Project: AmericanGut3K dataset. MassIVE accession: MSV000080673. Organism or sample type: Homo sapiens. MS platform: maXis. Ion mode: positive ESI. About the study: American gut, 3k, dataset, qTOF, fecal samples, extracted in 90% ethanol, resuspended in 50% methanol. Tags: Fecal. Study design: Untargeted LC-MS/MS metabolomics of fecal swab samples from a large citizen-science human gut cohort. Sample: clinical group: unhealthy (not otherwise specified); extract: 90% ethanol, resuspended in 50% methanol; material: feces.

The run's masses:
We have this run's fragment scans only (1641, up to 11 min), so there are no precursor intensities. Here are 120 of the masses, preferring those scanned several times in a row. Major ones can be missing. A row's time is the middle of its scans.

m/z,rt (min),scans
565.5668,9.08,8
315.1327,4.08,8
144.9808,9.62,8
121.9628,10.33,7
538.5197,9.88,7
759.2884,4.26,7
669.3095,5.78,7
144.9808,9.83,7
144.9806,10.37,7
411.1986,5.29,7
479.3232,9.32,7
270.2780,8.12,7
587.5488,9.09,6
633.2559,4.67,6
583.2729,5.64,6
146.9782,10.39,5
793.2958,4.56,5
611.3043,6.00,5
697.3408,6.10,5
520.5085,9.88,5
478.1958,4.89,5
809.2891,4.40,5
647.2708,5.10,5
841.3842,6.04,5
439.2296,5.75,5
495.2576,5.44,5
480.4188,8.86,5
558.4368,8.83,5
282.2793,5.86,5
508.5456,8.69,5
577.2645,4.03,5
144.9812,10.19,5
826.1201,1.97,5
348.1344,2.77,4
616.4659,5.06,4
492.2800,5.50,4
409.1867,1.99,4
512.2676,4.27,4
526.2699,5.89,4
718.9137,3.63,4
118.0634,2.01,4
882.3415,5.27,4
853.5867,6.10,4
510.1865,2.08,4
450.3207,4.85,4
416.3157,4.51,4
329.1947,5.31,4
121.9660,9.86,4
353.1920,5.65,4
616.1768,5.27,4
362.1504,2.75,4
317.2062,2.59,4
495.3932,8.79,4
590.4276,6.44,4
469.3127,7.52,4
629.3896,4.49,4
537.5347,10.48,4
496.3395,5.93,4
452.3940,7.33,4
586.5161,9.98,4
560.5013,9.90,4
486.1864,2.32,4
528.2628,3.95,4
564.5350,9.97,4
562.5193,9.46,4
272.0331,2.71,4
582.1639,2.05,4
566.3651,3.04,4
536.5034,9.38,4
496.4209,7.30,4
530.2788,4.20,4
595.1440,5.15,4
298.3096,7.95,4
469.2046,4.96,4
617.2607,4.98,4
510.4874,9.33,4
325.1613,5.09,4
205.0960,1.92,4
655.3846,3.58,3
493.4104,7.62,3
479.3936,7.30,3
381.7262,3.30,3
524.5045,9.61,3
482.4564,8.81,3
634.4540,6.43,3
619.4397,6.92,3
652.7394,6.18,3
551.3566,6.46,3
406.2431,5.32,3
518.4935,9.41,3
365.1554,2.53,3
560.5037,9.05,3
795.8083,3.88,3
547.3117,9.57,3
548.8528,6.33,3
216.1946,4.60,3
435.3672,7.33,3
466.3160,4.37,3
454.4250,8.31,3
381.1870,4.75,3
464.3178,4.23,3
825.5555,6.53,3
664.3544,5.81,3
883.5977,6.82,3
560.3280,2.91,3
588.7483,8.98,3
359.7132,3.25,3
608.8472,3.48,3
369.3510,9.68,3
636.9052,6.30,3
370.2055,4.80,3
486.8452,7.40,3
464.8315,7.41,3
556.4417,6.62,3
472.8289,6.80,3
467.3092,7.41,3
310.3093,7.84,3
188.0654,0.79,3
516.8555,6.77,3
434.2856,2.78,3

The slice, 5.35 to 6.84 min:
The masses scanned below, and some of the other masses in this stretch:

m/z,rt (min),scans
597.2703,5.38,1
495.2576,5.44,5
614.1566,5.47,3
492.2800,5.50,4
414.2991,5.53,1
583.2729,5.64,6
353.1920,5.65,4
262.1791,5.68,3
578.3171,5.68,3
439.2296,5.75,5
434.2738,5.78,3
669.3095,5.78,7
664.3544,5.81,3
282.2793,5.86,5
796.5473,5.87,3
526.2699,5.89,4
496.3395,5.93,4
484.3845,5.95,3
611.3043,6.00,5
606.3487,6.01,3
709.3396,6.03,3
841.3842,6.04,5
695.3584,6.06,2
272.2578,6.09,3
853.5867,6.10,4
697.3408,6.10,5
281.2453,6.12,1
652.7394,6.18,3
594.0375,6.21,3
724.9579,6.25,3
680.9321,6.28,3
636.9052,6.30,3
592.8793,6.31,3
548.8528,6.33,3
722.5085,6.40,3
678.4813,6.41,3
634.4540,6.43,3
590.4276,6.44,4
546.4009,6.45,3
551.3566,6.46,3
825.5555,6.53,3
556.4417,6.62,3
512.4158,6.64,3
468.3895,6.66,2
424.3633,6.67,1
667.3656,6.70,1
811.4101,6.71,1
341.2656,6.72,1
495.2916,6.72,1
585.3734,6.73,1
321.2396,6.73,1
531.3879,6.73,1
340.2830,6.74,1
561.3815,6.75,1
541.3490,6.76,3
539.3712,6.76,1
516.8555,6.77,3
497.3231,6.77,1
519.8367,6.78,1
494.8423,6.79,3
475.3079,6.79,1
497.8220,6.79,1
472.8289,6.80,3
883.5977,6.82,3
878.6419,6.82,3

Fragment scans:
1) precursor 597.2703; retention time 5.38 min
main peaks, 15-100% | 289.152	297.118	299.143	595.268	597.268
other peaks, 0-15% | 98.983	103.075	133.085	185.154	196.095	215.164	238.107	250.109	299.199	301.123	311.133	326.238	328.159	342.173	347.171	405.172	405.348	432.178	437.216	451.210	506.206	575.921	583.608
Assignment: Losses from the precursor: C3H9NO2 to 506.206, C6H10O4 to 451.210.

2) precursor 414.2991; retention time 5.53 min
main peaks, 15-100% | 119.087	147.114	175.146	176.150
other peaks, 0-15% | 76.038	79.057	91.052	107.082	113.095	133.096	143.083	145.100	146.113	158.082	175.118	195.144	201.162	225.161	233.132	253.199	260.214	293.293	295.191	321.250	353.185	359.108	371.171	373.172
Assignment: Ion formula probably C26H40NO3+.
Fragment ions:
  76.038: C2H6NO2+
  113.095: C7H13O+
  143.083: C11H11+
  145.100: C11H13+
  147.114: C11H15+
  175.146: C13H19+
  201.162: C15H21+
  225.161: C17H21+

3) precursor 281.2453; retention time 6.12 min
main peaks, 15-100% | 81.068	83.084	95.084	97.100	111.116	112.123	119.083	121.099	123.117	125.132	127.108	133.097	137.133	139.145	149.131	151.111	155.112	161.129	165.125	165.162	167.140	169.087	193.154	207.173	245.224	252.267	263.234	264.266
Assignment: Level 3: C18H32O2 | [M+H]+ | FA 18:2 or isomer. Double-bond position and branching are not determined.
Fragment ions:
  81.068: C6H9+
  83.084: C6H11+
  95.084: C7H11+
  97.100: C7H13+
  111.116: C8H15+
  119.083: C9H11+
  121.099: C9H13+
  123.117: C9H15+
  125.132: C9H17+
  137.133: C10H17+
  149.131: C11H17+
  151.111: C10H15O+
  165.125: C11H17O+
  165.162: C12H21+
  167.140: C11H19O+
  207.173: C14H23O+ (loss of C4H10O)
  245.224: C18H29+ (loss of 2 H2O)
  263.234: C18H31O+ (loss of H2O)

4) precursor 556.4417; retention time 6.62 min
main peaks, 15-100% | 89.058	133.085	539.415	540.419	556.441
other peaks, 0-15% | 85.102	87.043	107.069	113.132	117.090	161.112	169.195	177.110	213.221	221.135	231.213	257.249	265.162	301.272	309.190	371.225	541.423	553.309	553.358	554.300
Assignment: [M+NH4]+ of C28H58O9; a weak lead is Octaethylene glycol monododecyl ether, CCCCCCCCCCCCOCCOCCOCCOCCOCCOCCOCCOCCO or something close to it.
Fragment ions:
  89.058: C4H9O2+
  133.085: C6H13O3+
  169.195: C12H25+
  221.135: C10H21O5+
  265.162: C12H25O6+
  301.272: C18H37O3+
  371.225: C16H35O9+
  539.415: C28H59O9+ (loss of NH3)
  556.441: C28H62NO9+ precursor

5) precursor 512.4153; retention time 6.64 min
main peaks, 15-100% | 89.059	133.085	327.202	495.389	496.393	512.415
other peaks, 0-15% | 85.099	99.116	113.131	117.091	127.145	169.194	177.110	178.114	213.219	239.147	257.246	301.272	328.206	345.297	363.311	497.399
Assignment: [M+NH4]+ of C26H54O8; a weak lead is Dodecylheptaglycol, CCCCCCCCCCCCOCCOCCOCCOCCOCCOCCOCCO or something close to it.
Fragment ions:
  85.099: C6H13+
  89.059: C4H9O2+
  113.131: C8H17+
  117.091: C6H13O2+
  133.085: C6H13O3+
  169.194: C12H25+
  257.246: C16H33O2+
  327.202: C14H31O8+
  495.389: C26H55O8+ (loss of NH3)
  512.415: C26H58NO8+ precursor

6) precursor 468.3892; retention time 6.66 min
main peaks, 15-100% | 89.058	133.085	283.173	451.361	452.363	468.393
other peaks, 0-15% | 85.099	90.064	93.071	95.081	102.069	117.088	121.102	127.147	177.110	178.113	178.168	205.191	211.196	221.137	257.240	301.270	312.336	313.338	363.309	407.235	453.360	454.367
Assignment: [M+NH4]+ of C24H50O7; a weak lead is Hexaethylene glycol monododecyl ether, CCCCCCCCCCCCOCCOCCOCCOCCOCCOCCO or something close to it. Class: Organooxygen compounds.
Fragment ions:
  283.173: C12H27O7+
  451.361: C24H51O7+ (loss of NH3)

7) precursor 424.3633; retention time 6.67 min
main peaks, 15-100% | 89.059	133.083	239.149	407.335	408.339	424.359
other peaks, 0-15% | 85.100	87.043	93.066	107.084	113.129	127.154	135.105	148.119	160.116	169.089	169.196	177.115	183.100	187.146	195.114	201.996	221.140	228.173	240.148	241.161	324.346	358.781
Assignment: [M+NH4]+ of C22H46O6; probably Laureth-5, CCCCCCCCCCCCOCCOCCOCCOCCOCCO or a near isomer.
Fragment ions:
  85.100: C6H13+
  169.196: C12H25+
  187.146: C14H19+
  239.149: C10H23O6+
  407.335: C22H47O6+ (loss of NH3)
  424.359: C22H50NO6+ precursor

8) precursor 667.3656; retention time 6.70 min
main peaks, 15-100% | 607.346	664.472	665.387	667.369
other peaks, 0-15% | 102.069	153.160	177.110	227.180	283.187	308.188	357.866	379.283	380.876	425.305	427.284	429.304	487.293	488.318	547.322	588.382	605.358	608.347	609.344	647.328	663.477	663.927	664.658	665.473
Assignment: Losses from the precursor: C2H4O2 to 607.346.

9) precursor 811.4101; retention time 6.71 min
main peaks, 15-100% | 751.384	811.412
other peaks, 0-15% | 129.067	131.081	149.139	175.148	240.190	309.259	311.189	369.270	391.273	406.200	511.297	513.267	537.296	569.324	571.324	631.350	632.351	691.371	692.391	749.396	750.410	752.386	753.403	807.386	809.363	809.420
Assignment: Ion formula probably C39H64NaO16+. This scan alone may not settle the call.
Fragment ions:
  175.148: C13H19+
  369.270: C23H38NaO2+
  511.297: C29H44NaO6+
  537.296: C27H46NaO9+
  691.371: C37H55O12+
  811.412: C39H64NaO16+ precursor

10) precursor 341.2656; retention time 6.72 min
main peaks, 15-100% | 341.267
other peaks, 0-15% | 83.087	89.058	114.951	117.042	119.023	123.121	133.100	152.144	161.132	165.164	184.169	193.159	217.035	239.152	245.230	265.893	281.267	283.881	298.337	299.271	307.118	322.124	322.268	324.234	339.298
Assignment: Ion formula probably C20H37O4+. This scan alone may not settle the call.

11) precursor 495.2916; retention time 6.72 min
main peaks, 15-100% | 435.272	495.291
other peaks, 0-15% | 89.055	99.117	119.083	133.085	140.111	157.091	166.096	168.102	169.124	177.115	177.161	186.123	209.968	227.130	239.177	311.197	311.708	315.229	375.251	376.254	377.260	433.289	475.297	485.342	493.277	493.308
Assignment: Ion formula probably C25H44NaO8+. This scan alone may not settle the call.
Fragment ions:
  99.117: C7H15+
  133.085: C6H13O3+
  315.229: C19H32NaO2+
  377.260: C21H38NaO4+
  433.289: C24H42NaO5+ (loss of CH2O3)
  495.291: C25H44NaO8+ precursor

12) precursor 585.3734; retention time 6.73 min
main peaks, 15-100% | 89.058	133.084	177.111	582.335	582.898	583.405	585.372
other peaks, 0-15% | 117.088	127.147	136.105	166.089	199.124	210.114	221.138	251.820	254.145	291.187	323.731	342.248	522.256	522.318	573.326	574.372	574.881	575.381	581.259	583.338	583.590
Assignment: Low-mass fragments fit 127.147 C9H19+, 89.058 C4H9O2+. Often a marker: 89.058 (polyethylene glycol unit); isomers are possible.

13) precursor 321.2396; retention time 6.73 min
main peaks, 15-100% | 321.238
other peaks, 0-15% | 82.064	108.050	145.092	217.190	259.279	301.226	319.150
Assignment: Ion formula probably C20H33O3+. This scan alone may not settle the call.

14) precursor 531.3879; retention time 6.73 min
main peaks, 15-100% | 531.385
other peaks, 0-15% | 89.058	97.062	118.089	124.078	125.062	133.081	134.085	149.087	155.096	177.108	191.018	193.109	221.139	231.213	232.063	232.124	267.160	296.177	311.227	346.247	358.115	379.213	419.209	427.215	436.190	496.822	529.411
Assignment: Ion formula probably C27H56NaO8+. Another ion of the same compound would help confirm this.

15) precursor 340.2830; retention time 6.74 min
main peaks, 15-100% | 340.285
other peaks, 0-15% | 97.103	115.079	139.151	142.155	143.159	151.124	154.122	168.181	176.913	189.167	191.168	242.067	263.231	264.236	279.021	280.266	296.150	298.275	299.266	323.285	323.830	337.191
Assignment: Ion formula probably C20H38NO3+. This scan alone may not settle the call.

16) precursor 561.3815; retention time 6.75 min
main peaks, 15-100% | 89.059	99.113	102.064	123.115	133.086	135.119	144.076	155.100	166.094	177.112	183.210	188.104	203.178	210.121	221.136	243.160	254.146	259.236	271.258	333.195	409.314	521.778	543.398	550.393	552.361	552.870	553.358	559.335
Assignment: Low-mass fragments fit 102.064 C3H8N3O+, 89.059 C4H9O2+. Often a marker: 89.059 (polyethylene glycol unit); isomers are possible.

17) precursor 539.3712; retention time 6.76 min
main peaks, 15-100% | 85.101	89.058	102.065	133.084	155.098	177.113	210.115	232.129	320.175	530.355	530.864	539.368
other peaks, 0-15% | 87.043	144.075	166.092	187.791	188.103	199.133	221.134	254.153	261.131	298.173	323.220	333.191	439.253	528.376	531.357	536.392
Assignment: Low-mass fragments fit 89.058 C4H9O2+, 87.043 C4H7O2+, 85.101 C6H13+. Often a marker: 89.058 (polyethylene glycol unit); isomers are possible.

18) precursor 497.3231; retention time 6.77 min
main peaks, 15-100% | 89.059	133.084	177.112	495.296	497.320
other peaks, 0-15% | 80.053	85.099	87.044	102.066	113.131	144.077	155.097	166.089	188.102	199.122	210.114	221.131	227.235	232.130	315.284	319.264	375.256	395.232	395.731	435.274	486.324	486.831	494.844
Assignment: Ion formula probably C29H46NaO5+. Another ion of the same compound would help confirm this.
Fragment ions:
  85.099: C6H13+
  87.044: C4H7O2+
  113.131: C8H17+
  227.235: C15H31O+
  315.284: C19H39O3+
  319.264: C21H35O2+
  497.320: C29H46NaO5+ precursor

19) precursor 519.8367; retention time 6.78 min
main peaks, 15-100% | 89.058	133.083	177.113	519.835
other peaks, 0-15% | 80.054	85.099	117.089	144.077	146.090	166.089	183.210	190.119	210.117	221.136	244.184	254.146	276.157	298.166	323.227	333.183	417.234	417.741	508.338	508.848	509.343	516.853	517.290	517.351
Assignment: Low-mass fragments fit 146.090 C5H12N3O2+, 89.058 C4H9O2+, 85.099 C6H13+. Often a marker: 89.058 (polyethylene glycol unit); isomers are possible.

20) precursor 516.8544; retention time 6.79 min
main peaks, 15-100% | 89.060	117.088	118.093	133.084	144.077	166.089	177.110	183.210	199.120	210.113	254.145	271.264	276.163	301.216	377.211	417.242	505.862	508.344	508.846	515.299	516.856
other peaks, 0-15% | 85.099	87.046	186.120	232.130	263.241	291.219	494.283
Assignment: Low-mass fragments fit 89.060 C4H9O2+, 85.099 C6H13+. Often a marker: 89.060 (polyethylene glycol unit); isomers are possible.

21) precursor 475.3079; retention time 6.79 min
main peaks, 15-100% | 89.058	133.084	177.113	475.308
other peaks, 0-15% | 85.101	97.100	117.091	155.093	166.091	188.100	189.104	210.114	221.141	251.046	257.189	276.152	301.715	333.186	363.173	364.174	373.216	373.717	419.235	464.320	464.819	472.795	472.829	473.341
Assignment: Low-mass fragments fit 97.100 C7H13+, 89.058 C4H9O2+, 85.101 C6H13+. Often a marker: 89.058 (polyethylene glycol unit); isomers are possible.

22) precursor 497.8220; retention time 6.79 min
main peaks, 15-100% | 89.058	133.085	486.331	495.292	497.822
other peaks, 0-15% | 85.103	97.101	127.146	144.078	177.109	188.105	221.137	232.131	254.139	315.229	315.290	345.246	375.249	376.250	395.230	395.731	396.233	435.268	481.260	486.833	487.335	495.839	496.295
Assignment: Low-mass fragments fit 127.146 C9H19+, 97.101 C7H13+, 89.058 C4H9O2+. Often a marker: 89.058 (polyethylene glycol unit); isomers are possible.

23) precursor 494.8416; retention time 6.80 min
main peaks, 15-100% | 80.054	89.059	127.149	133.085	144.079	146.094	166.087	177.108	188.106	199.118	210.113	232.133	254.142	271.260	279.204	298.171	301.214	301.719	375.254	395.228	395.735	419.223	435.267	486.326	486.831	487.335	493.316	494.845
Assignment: Low-mass fragments fit 127.149 C9H19+, 89.059 C4H9O2+. Often a marker: 89.059 (polyethylene glycol unit); isomers are possible.

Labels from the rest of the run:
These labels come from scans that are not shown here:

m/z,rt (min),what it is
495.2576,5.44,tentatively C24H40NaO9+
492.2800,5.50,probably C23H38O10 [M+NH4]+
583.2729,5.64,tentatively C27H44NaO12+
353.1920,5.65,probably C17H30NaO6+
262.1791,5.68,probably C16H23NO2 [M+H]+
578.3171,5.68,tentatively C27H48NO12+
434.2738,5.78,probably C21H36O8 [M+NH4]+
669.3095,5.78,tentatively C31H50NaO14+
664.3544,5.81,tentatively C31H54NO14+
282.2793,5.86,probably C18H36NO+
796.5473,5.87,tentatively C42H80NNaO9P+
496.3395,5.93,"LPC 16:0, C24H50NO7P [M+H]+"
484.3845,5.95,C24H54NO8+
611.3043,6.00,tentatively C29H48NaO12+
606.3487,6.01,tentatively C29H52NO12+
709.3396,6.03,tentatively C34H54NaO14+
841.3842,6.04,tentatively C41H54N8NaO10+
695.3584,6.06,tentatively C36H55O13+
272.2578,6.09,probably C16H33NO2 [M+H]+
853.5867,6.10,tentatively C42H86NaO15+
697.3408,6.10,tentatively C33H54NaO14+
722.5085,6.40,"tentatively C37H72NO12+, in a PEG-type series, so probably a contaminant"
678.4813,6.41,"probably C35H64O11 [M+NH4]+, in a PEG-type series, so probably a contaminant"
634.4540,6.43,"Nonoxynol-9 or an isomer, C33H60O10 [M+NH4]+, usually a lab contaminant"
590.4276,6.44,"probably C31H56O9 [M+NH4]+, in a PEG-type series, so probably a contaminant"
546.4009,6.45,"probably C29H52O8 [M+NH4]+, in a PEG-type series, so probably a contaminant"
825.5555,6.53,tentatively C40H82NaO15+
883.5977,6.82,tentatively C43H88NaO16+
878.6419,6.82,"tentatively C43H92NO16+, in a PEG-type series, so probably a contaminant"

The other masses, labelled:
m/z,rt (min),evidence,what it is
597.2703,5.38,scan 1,no label
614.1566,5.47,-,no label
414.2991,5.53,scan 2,tentatively C26H40NO3+
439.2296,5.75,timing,probably [M+Na]+ of the molecule that gives 434.2738 (C21H36O8)
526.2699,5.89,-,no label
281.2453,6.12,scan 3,"tentatively FA 18:2 or an isomer, C18H32O2 [M+H]+"
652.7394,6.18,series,"probably an ethoxylated polymer, one of a series with steps of C2H4O"
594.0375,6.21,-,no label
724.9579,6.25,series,"probably an ethoxylated polymer, one of a series with steps of C2H4O"
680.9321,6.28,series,"probably an ethoxylated polymer, one of a series with steps of C2H4O"
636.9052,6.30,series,"probably an ethoxylated polymer, one of a series with steps of C2H4O"
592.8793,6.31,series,"probably an ethoxylated polymer, one of a series with steps of C2H4O"
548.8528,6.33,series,"probably an ethoxylated polymer, one of a series with steps of C2H4O"
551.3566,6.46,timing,"probably [M+Na]+ of the molecule that gives 546.4009 (C29H52O8), in a PEG-type series, so probably a contaminant"
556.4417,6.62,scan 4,"tentatively Octaethylene glycol monododecyl ether or an isomer, C28H58O9 [M+NH4]+, usually a lab contaminant"
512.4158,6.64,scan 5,"tentatively Dodecylheptaglycol or an isomer, C26H54O8 [M+NH4]+, usually a lab contaminant"
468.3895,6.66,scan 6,"tentatively Hexaethylene glycol monododecyl ether or an isomer, C24H50O7 [M+NH4]+, usually a lab contaminant"
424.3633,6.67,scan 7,"likely Laureth-5 or an isomer, C22H46O6 [M+NH4]+, usually a lab contaminant"
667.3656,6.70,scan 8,no label
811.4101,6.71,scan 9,tentatively C39H64NaO16+
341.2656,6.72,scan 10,tentatively C20H37O4+
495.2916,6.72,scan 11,tentatively C25H44NaO8+
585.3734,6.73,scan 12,no label
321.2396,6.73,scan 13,tentatively C20H33O3+
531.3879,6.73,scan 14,tentatively C27H56NaO8+
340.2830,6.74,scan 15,tentatively C20H38NO3+
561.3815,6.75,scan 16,no label
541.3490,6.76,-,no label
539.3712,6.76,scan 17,no label
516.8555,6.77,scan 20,no label
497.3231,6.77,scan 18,tentatively C29H46NaO5+
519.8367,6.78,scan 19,no label
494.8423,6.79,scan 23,no label
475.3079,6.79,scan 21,no label
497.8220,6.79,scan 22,no label
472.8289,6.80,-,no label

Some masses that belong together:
- At 5.78 min, 2 masses probably come from one molecule, C21H36O8: 434.2738 [M+NH4]+ and 439.2296 [M+Na]+.
- At 6.45 min, 2 masses probably come from one molecule, C29H52O8, in a PEG-type series, so probably a contaminant: 546.4009 [M+NH4]+ and 551.3566 [M+Na]+.